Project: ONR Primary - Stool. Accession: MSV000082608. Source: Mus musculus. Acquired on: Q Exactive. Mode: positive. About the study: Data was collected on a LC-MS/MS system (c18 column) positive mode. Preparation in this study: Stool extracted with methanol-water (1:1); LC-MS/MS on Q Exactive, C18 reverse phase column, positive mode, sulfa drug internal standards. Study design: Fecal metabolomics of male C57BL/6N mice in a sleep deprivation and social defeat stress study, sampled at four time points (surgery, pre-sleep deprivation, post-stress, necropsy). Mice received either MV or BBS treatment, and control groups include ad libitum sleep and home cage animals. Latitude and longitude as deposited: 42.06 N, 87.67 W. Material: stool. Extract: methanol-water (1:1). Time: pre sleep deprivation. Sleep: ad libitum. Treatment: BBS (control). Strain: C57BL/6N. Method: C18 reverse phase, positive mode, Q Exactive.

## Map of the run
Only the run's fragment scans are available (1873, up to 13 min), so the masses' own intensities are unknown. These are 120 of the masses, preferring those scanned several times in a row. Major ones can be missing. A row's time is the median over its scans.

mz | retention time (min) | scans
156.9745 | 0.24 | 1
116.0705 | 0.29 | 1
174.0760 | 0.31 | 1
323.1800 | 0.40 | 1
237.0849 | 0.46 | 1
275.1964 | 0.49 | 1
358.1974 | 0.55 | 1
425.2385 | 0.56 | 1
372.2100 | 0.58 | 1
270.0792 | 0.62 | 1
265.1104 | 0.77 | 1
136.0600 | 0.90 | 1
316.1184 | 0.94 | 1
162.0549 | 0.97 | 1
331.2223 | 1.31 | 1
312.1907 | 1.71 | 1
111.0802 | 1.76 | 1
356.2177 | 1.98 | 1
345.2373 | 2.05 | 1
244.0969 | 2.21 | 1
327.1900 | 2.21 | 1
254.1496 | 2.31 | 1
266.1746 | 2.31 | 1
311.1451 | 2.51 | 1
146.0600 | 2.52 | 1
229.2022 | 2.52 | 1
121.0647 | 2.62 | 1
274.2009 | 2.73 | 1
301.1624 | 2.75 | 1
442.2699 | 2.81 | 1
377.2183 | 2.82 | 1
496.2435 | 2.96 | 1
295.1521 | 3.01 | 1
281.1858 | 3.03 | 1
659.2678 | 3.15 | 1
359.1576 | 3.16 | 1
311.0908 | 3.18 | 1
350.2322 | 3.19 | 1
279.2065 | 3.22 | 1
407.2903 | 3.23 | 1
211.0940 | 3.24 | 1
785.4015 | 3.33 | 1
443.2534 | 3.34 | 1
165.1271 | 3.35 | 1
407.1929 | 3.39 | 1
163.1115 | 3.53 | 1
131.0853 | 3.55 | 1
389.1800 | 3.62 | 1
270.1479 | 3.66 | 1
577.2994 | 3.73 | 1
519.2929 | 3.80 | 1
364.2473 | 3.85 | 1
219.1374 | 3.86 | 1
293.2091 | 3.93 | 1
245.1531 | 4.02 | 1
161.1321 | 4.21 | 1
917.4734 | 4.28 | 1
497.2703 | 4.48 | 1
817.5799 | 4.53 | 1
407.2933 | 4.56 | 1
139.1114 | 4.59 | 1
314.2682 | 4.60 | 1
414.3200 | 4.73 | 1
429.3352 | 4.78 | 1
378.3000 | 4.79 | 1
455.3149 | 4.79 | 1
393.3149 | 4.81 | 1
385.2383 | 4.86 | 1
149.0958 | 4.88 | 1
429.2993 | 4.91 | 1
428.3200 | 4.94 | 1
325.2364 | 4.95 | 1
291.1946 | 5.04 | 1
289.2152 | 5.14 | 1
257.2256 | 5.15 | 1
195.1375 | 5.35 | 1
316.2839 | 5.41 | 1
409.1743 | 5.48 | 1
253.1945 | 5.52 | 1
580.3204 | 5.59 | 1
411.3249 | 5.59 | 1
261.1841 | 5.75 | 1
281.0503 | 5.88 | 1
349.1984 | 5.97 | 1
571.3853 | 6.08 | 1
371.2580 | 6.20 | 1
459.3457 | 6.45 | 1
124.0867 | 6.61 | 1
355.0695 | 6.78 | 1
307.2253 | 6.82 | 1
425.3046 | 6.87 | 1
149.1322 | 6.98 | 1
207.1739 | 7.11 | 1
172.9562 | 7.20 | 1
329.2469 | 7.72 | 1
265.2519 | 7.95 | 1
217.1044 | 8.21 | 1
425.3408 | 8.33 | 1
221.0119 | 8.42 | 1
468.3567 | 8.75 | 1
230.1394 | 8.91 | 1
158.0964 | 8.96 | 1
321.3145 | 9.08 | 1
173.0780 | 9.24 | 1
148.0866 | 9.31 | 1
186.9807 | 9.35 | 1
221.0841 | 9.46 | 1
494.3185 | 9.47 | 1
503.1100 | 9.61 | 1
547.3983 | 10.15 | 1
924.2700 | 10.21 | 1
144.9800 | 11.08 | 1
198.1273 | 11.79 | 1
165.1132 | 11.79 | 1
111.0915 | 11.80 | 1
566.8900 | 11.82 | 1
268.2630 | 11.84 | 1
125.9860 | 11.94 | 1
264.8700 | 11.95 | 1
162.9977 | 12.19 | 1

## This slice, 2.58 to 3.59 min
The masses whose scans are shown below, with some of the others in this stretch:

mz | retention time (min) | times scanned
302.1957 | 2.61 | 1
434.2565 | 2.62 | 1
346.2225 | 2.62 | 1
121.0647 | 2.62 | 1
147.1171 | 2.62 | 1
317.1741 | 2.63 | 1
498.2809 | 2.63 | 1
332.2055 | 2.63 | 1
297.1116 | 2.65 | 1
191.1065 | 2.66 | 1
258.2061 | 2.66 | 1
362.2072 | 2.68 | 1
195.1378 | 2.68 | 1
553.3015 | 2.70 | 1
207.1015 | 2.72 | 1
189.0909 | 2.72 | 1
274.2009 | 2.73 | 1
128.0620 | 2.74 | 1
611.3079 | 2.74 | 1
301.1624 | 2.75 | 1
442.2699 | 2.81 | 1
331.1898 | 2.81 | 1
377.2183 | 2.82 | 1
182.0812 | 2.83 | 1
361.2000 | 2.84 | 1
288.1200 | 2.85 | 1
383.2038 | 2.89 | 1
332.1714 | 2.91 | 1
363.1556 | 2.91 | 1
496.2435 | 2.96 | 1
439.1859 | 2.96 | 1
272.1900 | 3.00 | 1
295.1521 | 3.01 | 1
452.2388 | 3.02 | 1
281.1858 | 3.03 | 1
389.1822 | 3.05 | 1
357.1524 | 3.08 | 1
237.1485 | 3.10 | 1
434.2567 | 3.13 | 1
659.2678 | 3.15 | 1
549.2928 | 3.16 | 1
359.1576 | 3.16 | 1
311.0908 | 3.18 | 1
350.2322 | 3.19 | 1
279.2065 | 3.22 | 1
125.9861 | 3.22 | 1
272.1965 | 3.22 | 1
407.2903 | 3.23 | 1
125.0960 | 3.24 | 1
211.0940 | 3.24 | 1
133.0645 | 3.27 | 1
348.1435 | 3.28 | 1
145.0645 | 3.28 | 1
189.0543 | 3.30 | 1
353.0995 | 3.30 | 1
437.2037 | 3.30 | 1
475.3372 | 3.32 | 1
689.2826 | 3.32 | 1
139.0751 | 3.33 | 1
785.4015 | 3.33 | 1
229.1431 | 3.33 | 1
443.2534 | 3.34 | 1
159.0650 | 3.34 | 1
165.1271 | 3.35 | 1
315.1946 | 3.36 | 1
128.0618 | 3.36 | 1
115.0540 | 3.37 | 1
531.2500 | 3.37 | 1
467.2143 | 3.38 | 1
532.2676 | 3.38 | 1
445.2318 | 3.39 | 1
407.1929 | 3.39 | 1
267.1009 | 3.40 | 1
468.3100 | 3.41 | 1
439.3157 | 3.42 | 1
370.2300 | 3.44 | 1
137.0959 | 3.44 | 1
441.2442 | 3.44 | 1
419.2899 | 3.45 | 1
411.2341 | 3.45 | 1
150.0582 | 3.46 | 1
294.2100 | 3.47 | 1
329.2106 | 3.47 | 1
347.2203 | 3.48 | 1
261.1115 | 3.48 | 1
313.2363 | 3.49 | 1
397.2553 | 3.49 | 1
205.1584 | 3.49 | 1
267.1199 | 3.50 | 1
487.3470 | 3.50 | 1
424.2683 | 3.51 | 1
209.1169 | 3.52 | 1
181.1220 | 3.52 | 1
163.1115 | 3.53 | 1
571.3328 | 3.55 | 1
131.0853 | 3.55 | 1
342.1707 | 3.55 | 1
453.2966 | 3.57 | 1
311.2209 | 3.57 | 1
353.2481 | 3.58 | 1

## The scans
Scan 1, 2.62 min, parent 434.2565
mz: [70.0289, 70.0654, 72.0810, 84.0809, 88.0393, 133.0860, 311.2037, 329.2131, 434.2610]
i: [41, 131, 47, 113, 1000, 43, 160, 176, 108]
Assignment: Formula candidates: C21H40NO6S+, score 0.84. The first would be C21H39NO6S as [M+H]+. If C21H40NO6S+: assigned ions: 329.2131 C18H33O3S+, 311.2037 C18H31O2S+, 88.0393 C3H6NO2+, 84.0809 C5H10N+, 72.0810 C4H10N+, 70.0654 C4H8N+, 70.0289 C3H4NO+. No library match.

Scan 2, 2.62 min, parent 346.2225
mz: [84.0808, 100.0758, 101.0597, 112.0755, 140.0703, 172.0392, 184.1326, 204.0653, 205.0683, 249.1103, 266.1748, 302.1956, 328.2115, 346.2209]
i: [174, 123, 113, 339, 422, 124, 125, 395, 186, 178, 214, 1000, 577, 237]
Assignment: Tentative composition C17H32NO6+. A better scan would help confirm this.
Peak formulas, by exact mass: 84.0808 C5H10N+; 100.0758 C5H10NO+; 101.0597 C5H9O2+; 112.0755 C6H10NO+; 140.0703 C7H10NO2+; 184.1326 C10H18NO2+; 266.1748 C15H24NO3+; 302.1956 C15H28NO5+; 328.2115 C17H30NO5+; 346.2209 C17H32NO6+ precursor

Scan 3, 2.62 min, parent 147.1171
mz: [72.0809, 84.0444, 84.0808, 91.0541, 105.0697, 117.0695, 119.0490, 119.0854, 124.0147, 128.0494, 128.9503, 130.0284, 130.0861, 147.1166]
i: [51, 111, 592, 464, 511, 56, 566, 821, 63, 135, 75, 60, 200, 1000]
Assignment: Mass differences fit C2H4 to 119.0854, C3H6 to 105.0697, C4H8 to 91.0541. By mass alone: 119.0854 C9H11+, 117.0695 C9H9+, 105.0697 C8H9+, 91.0541 C7H7+. Formula: undetermined. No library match.

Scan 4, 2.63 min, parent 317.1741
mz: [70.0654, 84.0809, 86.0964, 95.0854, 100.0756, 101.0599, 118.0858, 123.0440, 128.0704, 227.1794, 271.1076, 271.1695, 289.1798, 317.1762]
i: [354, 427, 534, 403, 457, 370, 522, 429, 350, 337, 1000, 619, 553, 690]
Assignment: Mass differences fit CO to 289.1798, CH2O2 to 271.1695. By mass alone: 128.0704 C6H10NO2+, 123.0440 C7H7O2+, 118.0858 C5H12NO2+, 101.0599 C5H9O2+, 100.0756 C5H10NO+, 95.0854 C7H11+, 86.0964 C5H12N+, 84.0809 C5H10N+, 70.0654 C4H8N+. Formula: undetermined. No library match.

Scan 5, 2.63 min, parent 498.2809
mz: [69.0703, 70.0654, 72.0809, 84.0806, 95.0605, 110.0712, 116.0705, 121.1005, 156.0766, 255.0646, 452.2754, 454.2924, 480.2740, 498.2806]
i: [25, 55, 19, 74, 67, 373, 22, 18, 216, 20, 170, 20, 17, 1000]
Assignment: Tentative composition C24H40N3O8+. A better scan would help confirm this.
Peak formulas, by exact mass: 69.0703 C5H9+; 70.0654 C4H8N+; 72.0809 C4H10N+; 84.0806 C5H10N+; 95.0605 C5H7N2+; 110.0712 C5H8N3+; 116.0705 C5H10NO2+; 121.1005 C9H13+; 156.0766 C6H10N3O2+; 255.0646 C15H11O4+; 452.2754 C23H38N3O6+; 454.2924 C23H40N3O6+; 498.2806 C24H40N3O8+ precursor

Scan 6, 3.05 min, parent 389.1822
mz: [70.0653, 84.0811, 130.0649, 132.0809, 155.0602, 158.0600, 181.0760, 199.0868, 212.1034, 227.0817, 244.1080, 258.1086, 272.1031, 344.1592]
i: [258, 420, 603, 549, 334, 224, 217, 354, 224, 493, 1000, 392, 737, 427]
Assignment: Ion C19H25N4O5+, likely [M+H]+ of C19H24N4O5; structure open. Class: Carboxylic acids and derivatives.
Peak formulas, by exact mass: 70.0653 C4H8N+; 84.0811 C5H10N+; 130.0649 C9H8N+; 132.0809 C9H10N+; 155.0602 C10H7N2+; 158.0600 C10H8NO+; 181.0760 C12H9N2+; 199.0868 C12H11N2O+; 212.1034 C9H14N3O3+; 227.0817 C13H11N2O2+; 244.1080 C13H14N3O2+; 258.1086 C10H16N3O5+; 272.1031 C14H14N3O3+; 344.1592 C18H22N3O4+
Ranked candidates for C19H24N4O5 [M+H]+: 0.08 CC(C)C(NC(=O)C(Cc1c[nH]c2ccccc12)NC(=O)CNC=O)C(=O)O (in silico); 0.03 CC(C)C(NC(=O)C(Cc1c[nH]c2ccccc12)NC(=O)CC(N)=O)C(=O)O (in silico); 0.89 none of these

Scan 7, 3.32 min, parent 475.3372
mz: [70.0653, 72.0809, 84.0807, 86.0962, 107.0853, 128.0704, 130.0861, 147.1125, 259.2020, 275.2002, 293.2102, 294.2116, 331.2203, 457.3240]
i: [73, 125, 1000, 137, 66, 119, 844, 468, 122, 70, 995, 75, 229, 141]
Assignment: By mass alone: 147.1125 C6H15N2O2+, 130.0861 C6H12NO2+, 128.0704 C6H10NO2+, 107.0853 C8H11+, 86.0962 C5H12N+, 84.0807 C5H10N+, 72.0809 C4H10N+, 70.0653 C4H8N+. Formula: undetermined. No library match.

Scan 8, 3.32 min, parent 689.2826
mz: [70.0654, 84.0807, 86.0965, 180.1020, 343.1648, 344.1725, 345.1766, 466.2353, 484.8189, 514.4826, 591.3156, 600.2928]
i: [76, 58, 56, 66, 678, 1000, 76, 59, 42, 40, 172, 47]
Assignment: By mass alone: 86.0965 C5H12N+, 84.0807 C5H10N+, 70.0654 C4H8N+. Formula candidates: C39H42N2NaO8+, score 0.20. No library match.

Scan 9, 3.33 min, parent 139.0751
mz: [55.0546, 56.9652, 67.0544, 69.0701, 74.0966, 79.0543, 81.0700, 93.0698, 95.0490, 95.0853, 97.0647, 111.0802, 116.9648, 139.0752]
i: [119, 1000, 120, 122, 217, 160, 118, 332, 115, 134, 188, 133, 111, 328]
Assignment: Ion formula C8H11O2+; adduct and structure open.
Peak formulas, by exact mass: 55.0546 C4H7+; 67.0544 C5H7+; 69.0701 C5H9+; 79.0543 C6H7+; 81.0700 C6H9+; 93.0698 C7H9+; 95.0490 C6H7O+; 95.0853 C7H11+; 97.0647 C6H9O+; 111.0802 C7H11O+; 139.0752 C8H11O2+ precursor

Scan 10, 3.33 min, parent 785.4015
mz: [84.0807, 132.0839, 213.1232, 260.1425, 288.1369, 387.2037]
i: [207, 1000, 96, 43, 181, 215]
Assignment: Tentative composition C38H57N8O8S+.
Peak formulas, by exact mass: 84.0807 C5H10N+; 132.0839 C6H14NS+

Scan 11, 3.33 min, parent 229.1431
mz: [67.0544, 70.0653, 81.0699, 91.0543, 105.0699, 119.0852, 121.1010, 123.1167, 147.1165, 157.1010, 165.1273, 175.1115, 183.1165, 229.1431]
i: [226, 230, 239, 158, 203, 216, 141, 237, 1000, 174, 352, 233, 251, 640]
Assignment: Mass differences fit 3 H2O to 175.1115, CH2O2 + H2O to 165.1273. By mass alone: 165.1273 C11H17O+, 123.1167 C9H15+, 121.1010 C9H13+, 81.0699 C6H9+, 70.0653 C4H8N+, 67.0544 C5H7+. Formula: undetermined. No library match.

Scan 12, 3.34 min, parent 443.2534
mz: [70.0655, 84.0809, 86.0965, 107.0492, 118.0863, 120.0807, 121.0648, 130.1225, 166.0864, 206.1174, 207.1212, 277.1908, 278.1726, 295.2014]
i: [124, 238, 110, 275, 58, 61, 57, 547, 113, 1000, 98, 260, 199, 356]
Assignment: Ion C25H35N2O5+, likely [M+H]+ of C25H34N2O5; structure open.
Peak formulas, by exact mass: 70.0655 C4H8N+; 84.0809 C5H10N+; 86.0965 C5H12N+; 107.0492 C7H7O+; 118.0863 C5H12NO2+; 120.0807 C8H10N+; 121.0648 C8H9O+; 130.1225 C7H16NO+; 166.0864 C9H12NO2+; 206.1174 C12H16NO2+; 277.1908 C16H25N2O2+; 295.2014 C16H27N2O3+
Ranked candidates for C25H34N2O5 [M+H]+: 0.18 O=C(CCc1ccc(O)cc1)NCCCN(CCCCO)C(=O)CCc1ccc(O)cc1 (in silico); 0.82 none of these

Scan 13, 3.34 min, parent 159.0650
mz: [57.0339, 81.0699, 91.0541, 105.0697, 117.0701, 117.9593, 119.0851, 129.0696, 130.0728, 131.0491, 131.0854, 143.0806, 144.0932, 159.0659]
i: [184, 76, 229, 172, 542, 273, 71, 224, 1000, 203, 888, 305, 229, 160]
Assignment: Tentative composition C7H11O4+. A better scan would help confirm this.

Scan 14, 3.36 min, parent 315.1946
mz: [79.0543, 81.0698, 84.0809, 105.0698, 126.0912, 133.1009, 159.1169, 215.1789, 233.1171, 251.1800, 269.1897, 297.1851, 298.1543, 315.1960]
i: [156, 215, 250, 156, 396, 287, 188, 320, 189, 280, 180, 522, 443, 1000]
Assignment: Mass differences fit H2O to 297.1851, CH2O2 to 269.1897, CH2O2 + H2O to 251.1800. By mass alone: 159.1169 C12H15+, 133.1009 C10H13+, 126.0912 C7H12NO+, 105.0698 C8H9+, 84.0809 C5H10N+, 81.0698 C6H9+, 79.0543 C6H7+. Formula: undetermined. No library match.

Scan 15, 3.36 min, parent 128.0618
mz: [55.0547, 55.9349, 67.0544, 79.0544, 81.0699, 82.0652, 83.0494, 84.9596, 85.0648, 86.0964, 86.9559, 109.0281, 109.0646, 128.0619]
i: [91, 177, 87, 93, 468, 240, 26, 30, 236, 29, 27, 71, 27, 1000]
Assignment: By mass alone: 79.0544 C6H7+, 67.0544 C5H7+. Formula: undetermined. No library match.

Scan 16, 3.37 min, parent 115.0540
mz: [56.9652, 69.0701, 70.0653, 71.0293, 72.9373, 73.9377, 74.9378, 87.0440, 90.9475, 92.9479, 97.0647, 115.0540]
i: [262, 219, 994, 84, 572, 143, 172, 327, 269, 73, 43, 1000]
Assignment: Formula: undetermined. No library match.

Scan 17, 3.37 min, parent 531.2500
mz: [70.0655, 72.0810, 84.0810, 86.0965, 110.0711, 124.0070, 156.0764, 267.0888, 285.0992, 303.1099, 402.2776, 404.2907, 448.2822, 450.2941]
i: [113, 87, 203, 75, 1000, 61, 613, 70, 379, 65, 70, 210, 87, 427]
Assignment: By mass alone: 156.0764 C6H10N3O2+, 110.0711 C5H8N3+, 86.0965 C5H12N+, 84.0810 C5H10N+, 72.0810 C4H10N+, 70.0655 C4H8N+. Formula: undetermined. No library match.

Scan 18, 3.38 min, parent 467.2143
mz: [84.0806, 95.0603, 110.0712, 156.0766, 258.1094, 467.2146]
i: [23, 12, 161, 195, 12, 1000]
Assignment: Ion formula C24H32N2NaO6+; adduct and structure open. This ion alone may not settle the call.

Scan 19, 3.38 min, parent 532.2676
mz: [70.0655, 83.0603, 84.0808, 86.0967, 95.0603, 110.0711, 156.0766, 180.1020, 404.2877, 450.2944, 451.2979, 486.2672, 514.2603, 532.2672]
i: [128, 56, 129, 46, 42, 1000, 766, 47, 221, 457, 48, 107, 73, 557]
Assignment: Formula candidates: C24H42N3O8S+, score 0.51. The first would be C24H41N3O8S as [M+H]+. If C24H42N3O8S+: peaks explained: 450.2944 C24H40N3O5+, 180.1020 C10H14NO2+, 156.0766 C6H10N3O2+, 110.0711 C5H8N3+, 95.0603 C5H7N2+, 86.0967 C5H12N+, 84.0808 C5H10N+, 83.0603 C4H7N2+, 70.0655 C4H8N+. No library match.

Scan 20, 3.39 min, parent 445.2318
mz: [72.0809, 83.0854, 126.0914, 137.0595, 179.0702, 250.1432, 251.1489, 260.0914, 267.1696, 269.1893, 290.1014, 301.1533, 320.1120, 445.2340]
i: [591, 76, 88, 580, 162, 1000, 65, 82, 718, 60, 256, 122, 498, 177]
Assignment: [M+H]+ of C24H32N2O6; best candidate, uncertain: JBIR-94, COc1cc(CCC(=O)NCCCCNC(=O)CCc2ccc(O)c(OC)c2)ccc1O. Class: Phenols.
Peak formulas, by exact mass: 72.0809 C4H10N+; 83.0854 C6H11+; 126.0914 C7H12NO+; 137.0595 C8H9O2+; 179.0702 C10H11O3+; 250.1432 C14H20NO3+; 260.0914 C14H14NO4+; 267.1696 C14H23N2O3+; 269.1893 C19H25O+; 290.1014 C15H16NO5+; 301.1533 C17H21N2O3+; 320.1120 C16H18NO6+; 445.2340 C24H33N2O6+ precursor
Ranked candidates for C24H32N2O6 [M+H]+: 0.65 JBIR-94, COc1cc(CCC(=O)NCCCCNC(=O)CCc2ccc(O)c(OC)c2)ccc1O; 0.35 none of these

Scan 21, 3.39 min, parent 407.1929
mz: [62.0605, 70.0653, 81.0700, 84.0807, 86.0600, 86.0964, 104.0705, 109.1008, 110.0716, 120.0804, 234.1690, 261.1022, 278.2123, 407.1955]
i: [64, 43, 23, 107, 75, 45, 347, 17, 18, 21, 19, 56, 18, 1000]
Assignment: Ion C22H28N2NaO4+, likely [M+Na]+ of C22H28N2O4; structure open. This ion alone may not settle the call.
Peak formulas, by exact mass: 62.0605 C2H8NO+; 70.0653 C4H8N+; 81.0700 C6H9+; 84.0807 C5H10N+; 86.0600 C4H8NO+; 86.0964 C5H12N+; 104.0705 C4H10NO2+; 109.1008 C8H13+; 120.0804 C8H10N+; 407.1955 C22H28N2NaO4+ precursor

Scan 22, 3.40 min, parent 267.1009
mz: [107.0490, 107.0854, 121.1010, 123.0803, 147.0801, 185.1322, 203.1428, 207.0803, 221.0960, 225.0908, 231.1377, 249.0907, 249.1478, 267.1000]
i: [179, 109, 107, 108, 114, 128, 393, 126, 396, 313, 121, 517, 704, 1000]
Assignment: Ion formula C17H15O3+; adduct and structure open.

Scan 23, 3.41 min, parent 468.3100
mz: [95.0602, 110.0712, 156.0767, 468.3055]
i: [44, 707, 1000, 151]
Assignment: By mass alone: 156.0767 C6H10N3O2+, 110.0712 C5H8N3+. Formula: undetermined. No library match.

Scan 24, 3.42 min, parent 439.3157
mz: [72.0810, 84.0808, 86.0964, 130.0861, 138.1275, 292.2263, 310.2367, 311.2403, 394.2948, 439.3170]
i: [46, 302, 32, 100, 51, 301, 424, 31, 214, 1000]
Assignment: Tentative composition C24H43N2O5+. A better scan would help confirm this.
Peak formulas, by exact mass: 72.0810 C4H10N+; 84.0808 C5H10N+; 86.0964 C5H12N+; 130.0861 C6H12NO2+; 138.1275 C9H16N+; 292.2263 C18H30NO2+; 310.2367 C18H32NO3+; 394.2948 C23H40NO4+; 439.3170 C24H43N2O5+ precursor

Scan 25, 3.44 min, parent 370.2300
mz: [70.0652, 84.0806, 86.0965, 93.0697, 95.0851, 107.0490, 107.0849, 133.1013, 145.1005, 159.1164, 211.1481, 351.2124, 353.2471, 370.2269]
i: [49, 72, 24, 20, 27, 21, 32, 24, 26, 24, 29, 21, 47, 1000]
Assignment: By mass alone: 159.1164 C12H15+, 145.1005 C11H13+, 133.1013 C10H13+, 107.0849 C8H11+, 107.0490 C7H7O+, 95.0851 C7H11+, 93.0697 C7H9+, 86.0965 C5H12N+, 84.0806 C5H10N+, 70.0652 C4H8N+. Formula: undetermined. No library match.

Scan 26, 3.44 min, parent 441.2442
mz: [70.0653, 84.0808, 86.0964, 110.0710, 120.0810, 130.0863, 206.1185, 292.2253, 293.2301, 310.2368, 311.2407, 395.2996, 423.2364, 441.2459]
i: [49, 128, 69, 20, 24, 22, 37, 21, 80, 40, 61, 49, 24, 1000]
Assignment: By mass alone: 130.0863 C6H12NO2+, 120.0810 C8H10N+, 110.0710 C5H8N3+, 86.0964 C5H12N+, 84.0808 C5H10N+, 70.0653 C4H8N+. Formula candidates: C19H33N6O6+, score 0.13. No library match.

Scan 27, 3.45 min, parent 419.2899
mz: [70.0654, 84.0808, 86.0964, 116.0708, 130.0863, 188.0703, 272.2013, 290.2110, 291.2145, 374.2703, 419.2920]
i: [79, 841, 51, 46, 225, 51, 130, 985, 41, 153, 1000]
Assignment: Formula candidates: C24H39N2O4+, score 0.67. The first would be C24H38N2O4 as [M+H]+. If C24H39N2O4+: assigned product ions: 290.2110 C18H28NO2+, 272.2013 C18H26NO+, 188.0703 C11H10NO2+, 130.0863 C6H12NO2+, 116.0708 C5H10NO2+, 86.0964 C5H12N+, 84.0808 C5H10N+, 70.0654 C4H8N+. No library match.

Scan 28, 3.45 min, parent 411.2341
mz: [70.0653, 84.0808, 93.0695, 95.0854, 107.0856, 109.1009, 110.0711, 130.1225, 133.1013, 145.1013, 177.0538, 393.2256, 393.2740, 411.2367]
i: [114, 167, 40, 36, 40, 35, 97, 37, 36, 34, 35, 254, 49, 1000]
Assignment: Formula candidates: C18H31N6O5+, score 0.63. The first would be C18H30N6O5 as [M+H]+. If C18H31N6O5+: fragment formulas: 393.2256 C18H29N6O4+, 177.0538 C10H9O3+, 145.1013 C11H13+, 133.1013 C10H13+, 130.1225 C7H16NO+, 110.0711 C5H8N3+, 109.1009 C8H13+, 107.0856 C8H11+, 95.0854 C7H11+, 93.0695 C7H9+, 84.0808 C5H10N+, 70.0653 C4H8N+. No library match.

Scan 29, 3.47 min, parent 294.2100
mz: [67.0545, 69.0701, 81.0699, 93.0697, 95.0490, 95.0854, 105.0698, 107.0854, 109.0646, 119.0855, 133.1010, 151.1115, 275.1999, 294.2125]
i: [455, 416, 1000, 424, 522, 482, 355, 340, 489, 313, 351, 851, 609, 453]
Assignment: By mass alone: 93.0697 C7H9+, 81.0699 C6H9+, 69.0701 C5H9+, 67.0545 C5H7+. Formula: undetermined. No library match.

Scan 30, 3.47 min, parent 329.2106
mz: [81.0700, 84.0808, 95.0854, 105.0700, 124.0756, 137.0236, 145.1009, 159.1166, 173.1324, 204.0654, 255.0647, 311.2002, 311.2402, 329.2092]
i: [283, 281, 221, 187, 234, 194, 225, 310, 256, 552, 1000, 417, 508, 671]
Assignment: Mass differences fit H2O to 311.2002. By mass alone: 173.1324 C13H17+, 159.1166 C12H15+, 145.1009 C11H13+, 124.0756 C7H10NO+, 105.0700 C8H9+, 95.0854 C7H11+, 84.0808 C5H10N+, 81.0700 C6H9+. Formula: undetermined. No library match.

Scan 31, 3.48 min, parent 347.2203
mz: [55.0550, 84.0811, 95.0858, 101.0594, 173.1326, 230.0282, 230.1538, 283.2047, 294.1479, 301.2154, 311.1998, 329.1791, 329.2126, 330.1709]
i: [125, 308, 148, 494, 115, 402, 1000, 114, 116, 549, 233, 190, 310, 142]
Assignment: Mass differences fit 2 H2O to 311.1998, CH2O2 to 301.2154, CH2O2 + H2O to 283.2047. By mass alone: 173.1326 C13H17+, 101.0594 C5H9O2+, 95.0858 C7H11+, 84.0811 C5H10N+. Formula: undetermined. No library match.

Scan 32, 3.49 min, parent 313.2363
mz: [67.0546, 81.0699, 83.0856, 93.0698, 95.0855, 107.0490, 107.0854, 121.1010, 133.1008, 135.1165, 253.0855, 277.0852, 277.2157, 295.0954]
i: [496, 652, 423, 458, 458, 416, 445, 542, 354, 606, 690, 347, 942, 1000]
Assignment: Mass differences fit 2 H2O to 277.2157. By mass alone: 135.1165 C10H15+, 121.1010 C9H13+, 107.0854 C8H11+, 107.0490 C7H7O+, 95.0855 C7H11+, 93.0698 C7H9+, 83.0856 C6H11+, 81.0699 C6H9+, 67.0546 C5H7+. Formula: undetermined. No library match.

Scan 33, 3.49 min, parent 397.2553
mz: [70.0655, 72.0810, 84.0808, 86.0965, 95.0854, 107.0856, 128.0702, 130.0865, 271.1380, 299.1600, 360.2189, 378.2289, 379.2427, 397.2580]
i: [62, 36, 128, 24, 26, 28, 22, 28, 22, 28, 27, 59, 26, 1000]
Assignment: By mass alone: 130.0865 C6H12NO2+, 128.0702 C6H10NO2+, 107.0856 C8H11+, 95.0854 C7H11+, 86.0965 C5H12N+, 84.0808 C5H10N+, 72.0810 C4H10N+, 70.0655 C4H8N+. Formula: undetermined. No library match.

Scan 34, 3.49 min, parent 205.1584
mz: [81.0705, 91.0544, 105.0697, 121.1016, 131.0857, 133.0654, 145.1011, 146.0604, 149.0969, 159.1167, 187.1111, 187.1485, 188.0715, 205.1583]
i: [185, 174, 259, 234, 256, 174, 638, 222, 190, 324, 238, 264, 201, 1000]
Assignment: Mass differences fit H2O to 187.1485, C2H6O to 159.1167, C4H8 to 149.0969. By mass alone: 159.1167 C12H15+, 145.1011 C11H13+, 131.0857 C10H11+, 121.1016 C9H13+, 105.0697 C8H9+, 91.0544 C7H7+, 81.0705 C6H9+. Formula: undetermined. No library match.

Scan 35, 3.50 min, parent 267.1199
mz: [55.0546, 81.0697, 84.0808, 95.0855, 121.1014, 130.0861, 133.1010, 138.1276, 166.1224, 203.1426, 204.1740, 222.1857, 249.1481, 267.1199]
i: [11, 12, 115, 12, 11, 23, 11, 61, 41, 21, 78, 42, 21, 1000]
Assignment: By mass alone: 130.0861 C6H12NO2+, 121.1014 C9H13+, 95.0855 C7H11+, 84.0808 C5H10N+, 81.0697 C6H9+, 55.0546 C4H7+. Formula: undetermined. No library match.

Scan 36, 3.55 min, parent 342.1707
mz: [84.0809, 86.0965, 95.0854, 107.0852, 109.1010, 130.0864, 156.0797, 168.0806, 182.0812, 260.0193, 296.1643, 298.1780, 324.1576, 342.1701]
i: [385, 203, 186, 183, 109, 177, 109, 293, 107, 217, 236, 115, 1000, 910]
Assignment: Ion formula C20H24NO4+; adduct and structure open.
Peak formulas, by exact mass: 84.0809 C5H10N+; 86.0965 C5H12N+; 95.0854 C7H11+; 107.0852 C8H11+; 109.1010 C8H13+; 130.0864 C6H12NO2+; 156.0797 C11H10N+; 168.0806 C12H10N+; 182.0812 C9H12NO3+; 296.1643 C19H22NO2+; 342.1701 C20H24NO4+ precursor

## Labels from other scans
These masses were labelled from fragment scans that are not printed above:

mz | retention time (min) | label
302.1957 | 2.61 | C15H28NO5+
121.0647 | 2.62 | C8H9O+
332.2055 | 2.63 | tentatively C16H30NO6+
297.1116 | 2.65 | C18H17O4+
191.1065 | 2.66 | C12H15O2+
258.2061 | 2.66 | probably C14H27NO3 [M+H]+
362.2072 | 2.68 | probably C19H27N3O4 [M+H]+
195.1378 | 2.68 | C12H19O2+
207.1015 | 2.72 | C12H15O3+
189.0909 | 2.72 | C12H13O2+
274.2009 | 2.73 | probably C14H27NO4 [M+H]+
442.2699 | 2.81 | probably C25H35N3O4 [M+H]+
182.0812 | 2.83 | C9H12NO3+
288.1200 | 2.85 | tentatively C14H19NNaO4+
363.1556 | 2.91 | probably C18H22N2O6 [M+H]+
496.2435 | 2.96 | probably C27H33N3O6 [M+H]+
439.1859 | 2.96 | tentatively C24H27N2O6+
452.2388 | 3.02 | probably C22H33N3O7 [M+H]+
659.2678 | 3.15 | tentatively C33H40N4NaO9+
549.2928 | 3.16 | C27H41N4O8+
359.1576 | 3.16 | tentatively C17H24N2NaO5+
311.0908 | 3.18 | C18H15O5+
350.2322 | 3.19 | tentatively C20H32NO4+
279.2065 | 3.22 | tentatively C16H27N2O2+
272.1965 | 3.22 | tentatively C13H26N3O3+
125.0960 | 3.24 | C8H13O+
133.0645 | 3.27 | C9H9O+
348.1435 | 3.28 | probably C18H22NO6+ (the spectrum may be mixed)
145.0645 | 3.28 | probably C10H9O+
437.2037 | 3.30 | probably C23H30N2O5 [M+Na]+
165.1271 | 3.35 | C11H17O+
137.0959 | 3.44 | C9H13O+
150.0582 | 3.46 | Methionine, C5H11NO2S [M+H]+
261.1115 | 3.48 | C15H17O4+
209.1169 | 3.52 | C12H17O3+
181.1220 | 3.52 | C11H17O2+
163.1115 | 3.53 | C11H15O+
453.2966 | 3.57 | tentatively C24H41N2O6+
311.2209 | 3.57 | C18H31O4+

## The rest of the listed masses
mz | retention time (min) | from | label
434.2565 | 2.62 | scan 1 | unknown
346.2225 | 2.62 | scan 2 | tentatively C17H32NO6+
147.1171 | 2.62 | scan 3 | unknown
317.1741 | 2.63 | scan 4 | unknown
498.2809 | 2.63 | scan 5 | tentatively C24H40N3O8+
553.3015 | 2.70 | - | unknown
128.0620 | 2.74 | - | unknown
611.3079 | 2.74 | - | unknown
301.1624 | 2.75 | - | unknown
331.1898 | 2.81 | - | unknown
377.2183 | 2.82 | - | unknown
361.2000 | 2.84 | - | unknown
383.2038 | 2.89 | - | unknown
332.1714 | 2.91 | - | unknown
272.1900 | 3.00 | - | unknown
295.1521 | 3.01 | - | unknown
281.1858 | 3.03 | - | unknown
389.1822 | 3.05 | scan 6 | probably C19H24N4O5 [M+H]+
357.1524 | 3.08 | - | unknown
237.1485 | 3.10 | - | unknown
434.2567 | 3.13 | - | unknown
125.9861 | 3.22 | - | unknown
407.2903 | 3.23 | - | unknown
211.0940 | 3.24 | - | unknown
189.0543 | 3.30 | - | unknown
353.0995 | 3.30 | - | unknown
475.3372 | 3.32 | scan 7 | unknown
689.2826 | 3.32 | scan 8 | unknown
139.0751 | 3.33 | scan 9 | C8H11O2+
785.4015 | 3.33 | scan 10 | tentatively C38H57N8O8S+
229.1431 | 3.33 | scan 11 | unknown
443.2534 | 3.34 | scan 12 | probably C25H34N2O5 [M+H]+
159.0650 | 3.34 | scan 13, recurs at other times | tentatively C7H11O4+ (perhaps background, or a peak's tail)
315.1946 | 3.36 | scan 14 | unknown
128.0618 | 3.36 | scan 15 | unknown
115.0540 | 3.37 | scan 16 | unknown
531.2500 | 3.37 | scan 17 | unknown
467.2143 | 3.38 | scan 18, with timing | probably [M+Na]+ of the molecule that gives 445.2318 (tentatively JBIR-94)
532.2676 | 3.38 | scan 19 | unknown
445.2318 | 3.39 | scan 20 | tentatively JBIR-94, C24H32N2O6 [M+H]+
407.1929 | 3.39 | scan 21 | probably C22H28N2O4 [M+Na]+
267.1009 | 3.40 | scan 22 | probably C17H15O3+
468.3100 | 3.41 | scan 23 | unknown
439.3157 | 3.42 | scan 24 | tentatively C24H43N2O5+
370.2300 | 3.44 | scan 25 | unknown
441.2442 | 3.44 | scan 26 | unknown
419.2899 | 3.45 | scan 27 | unknown
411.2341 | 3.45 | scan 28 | unknown
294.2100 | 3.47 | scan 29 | unknown
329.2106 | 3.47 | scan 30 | unknown
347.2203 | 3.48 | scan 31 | unknown
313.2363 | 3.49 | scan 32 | unknown
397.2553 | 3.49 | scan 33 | unknown
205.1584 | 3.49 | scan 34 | unknown
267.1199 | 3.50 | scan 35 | unknown
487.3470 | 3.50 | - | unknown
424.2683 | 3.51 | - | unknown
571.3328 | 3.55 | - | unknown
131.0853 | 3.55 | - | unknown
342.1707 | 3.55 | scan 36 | C20H24NO4+
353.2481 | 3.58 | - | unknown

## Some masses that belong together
- At 3.39 min, 2 masses probably come from one molecule, tentatively JBIR-94 (C24H32N2O6): 445.2318 [M+H]+ and 467.2143 [M+Na]+.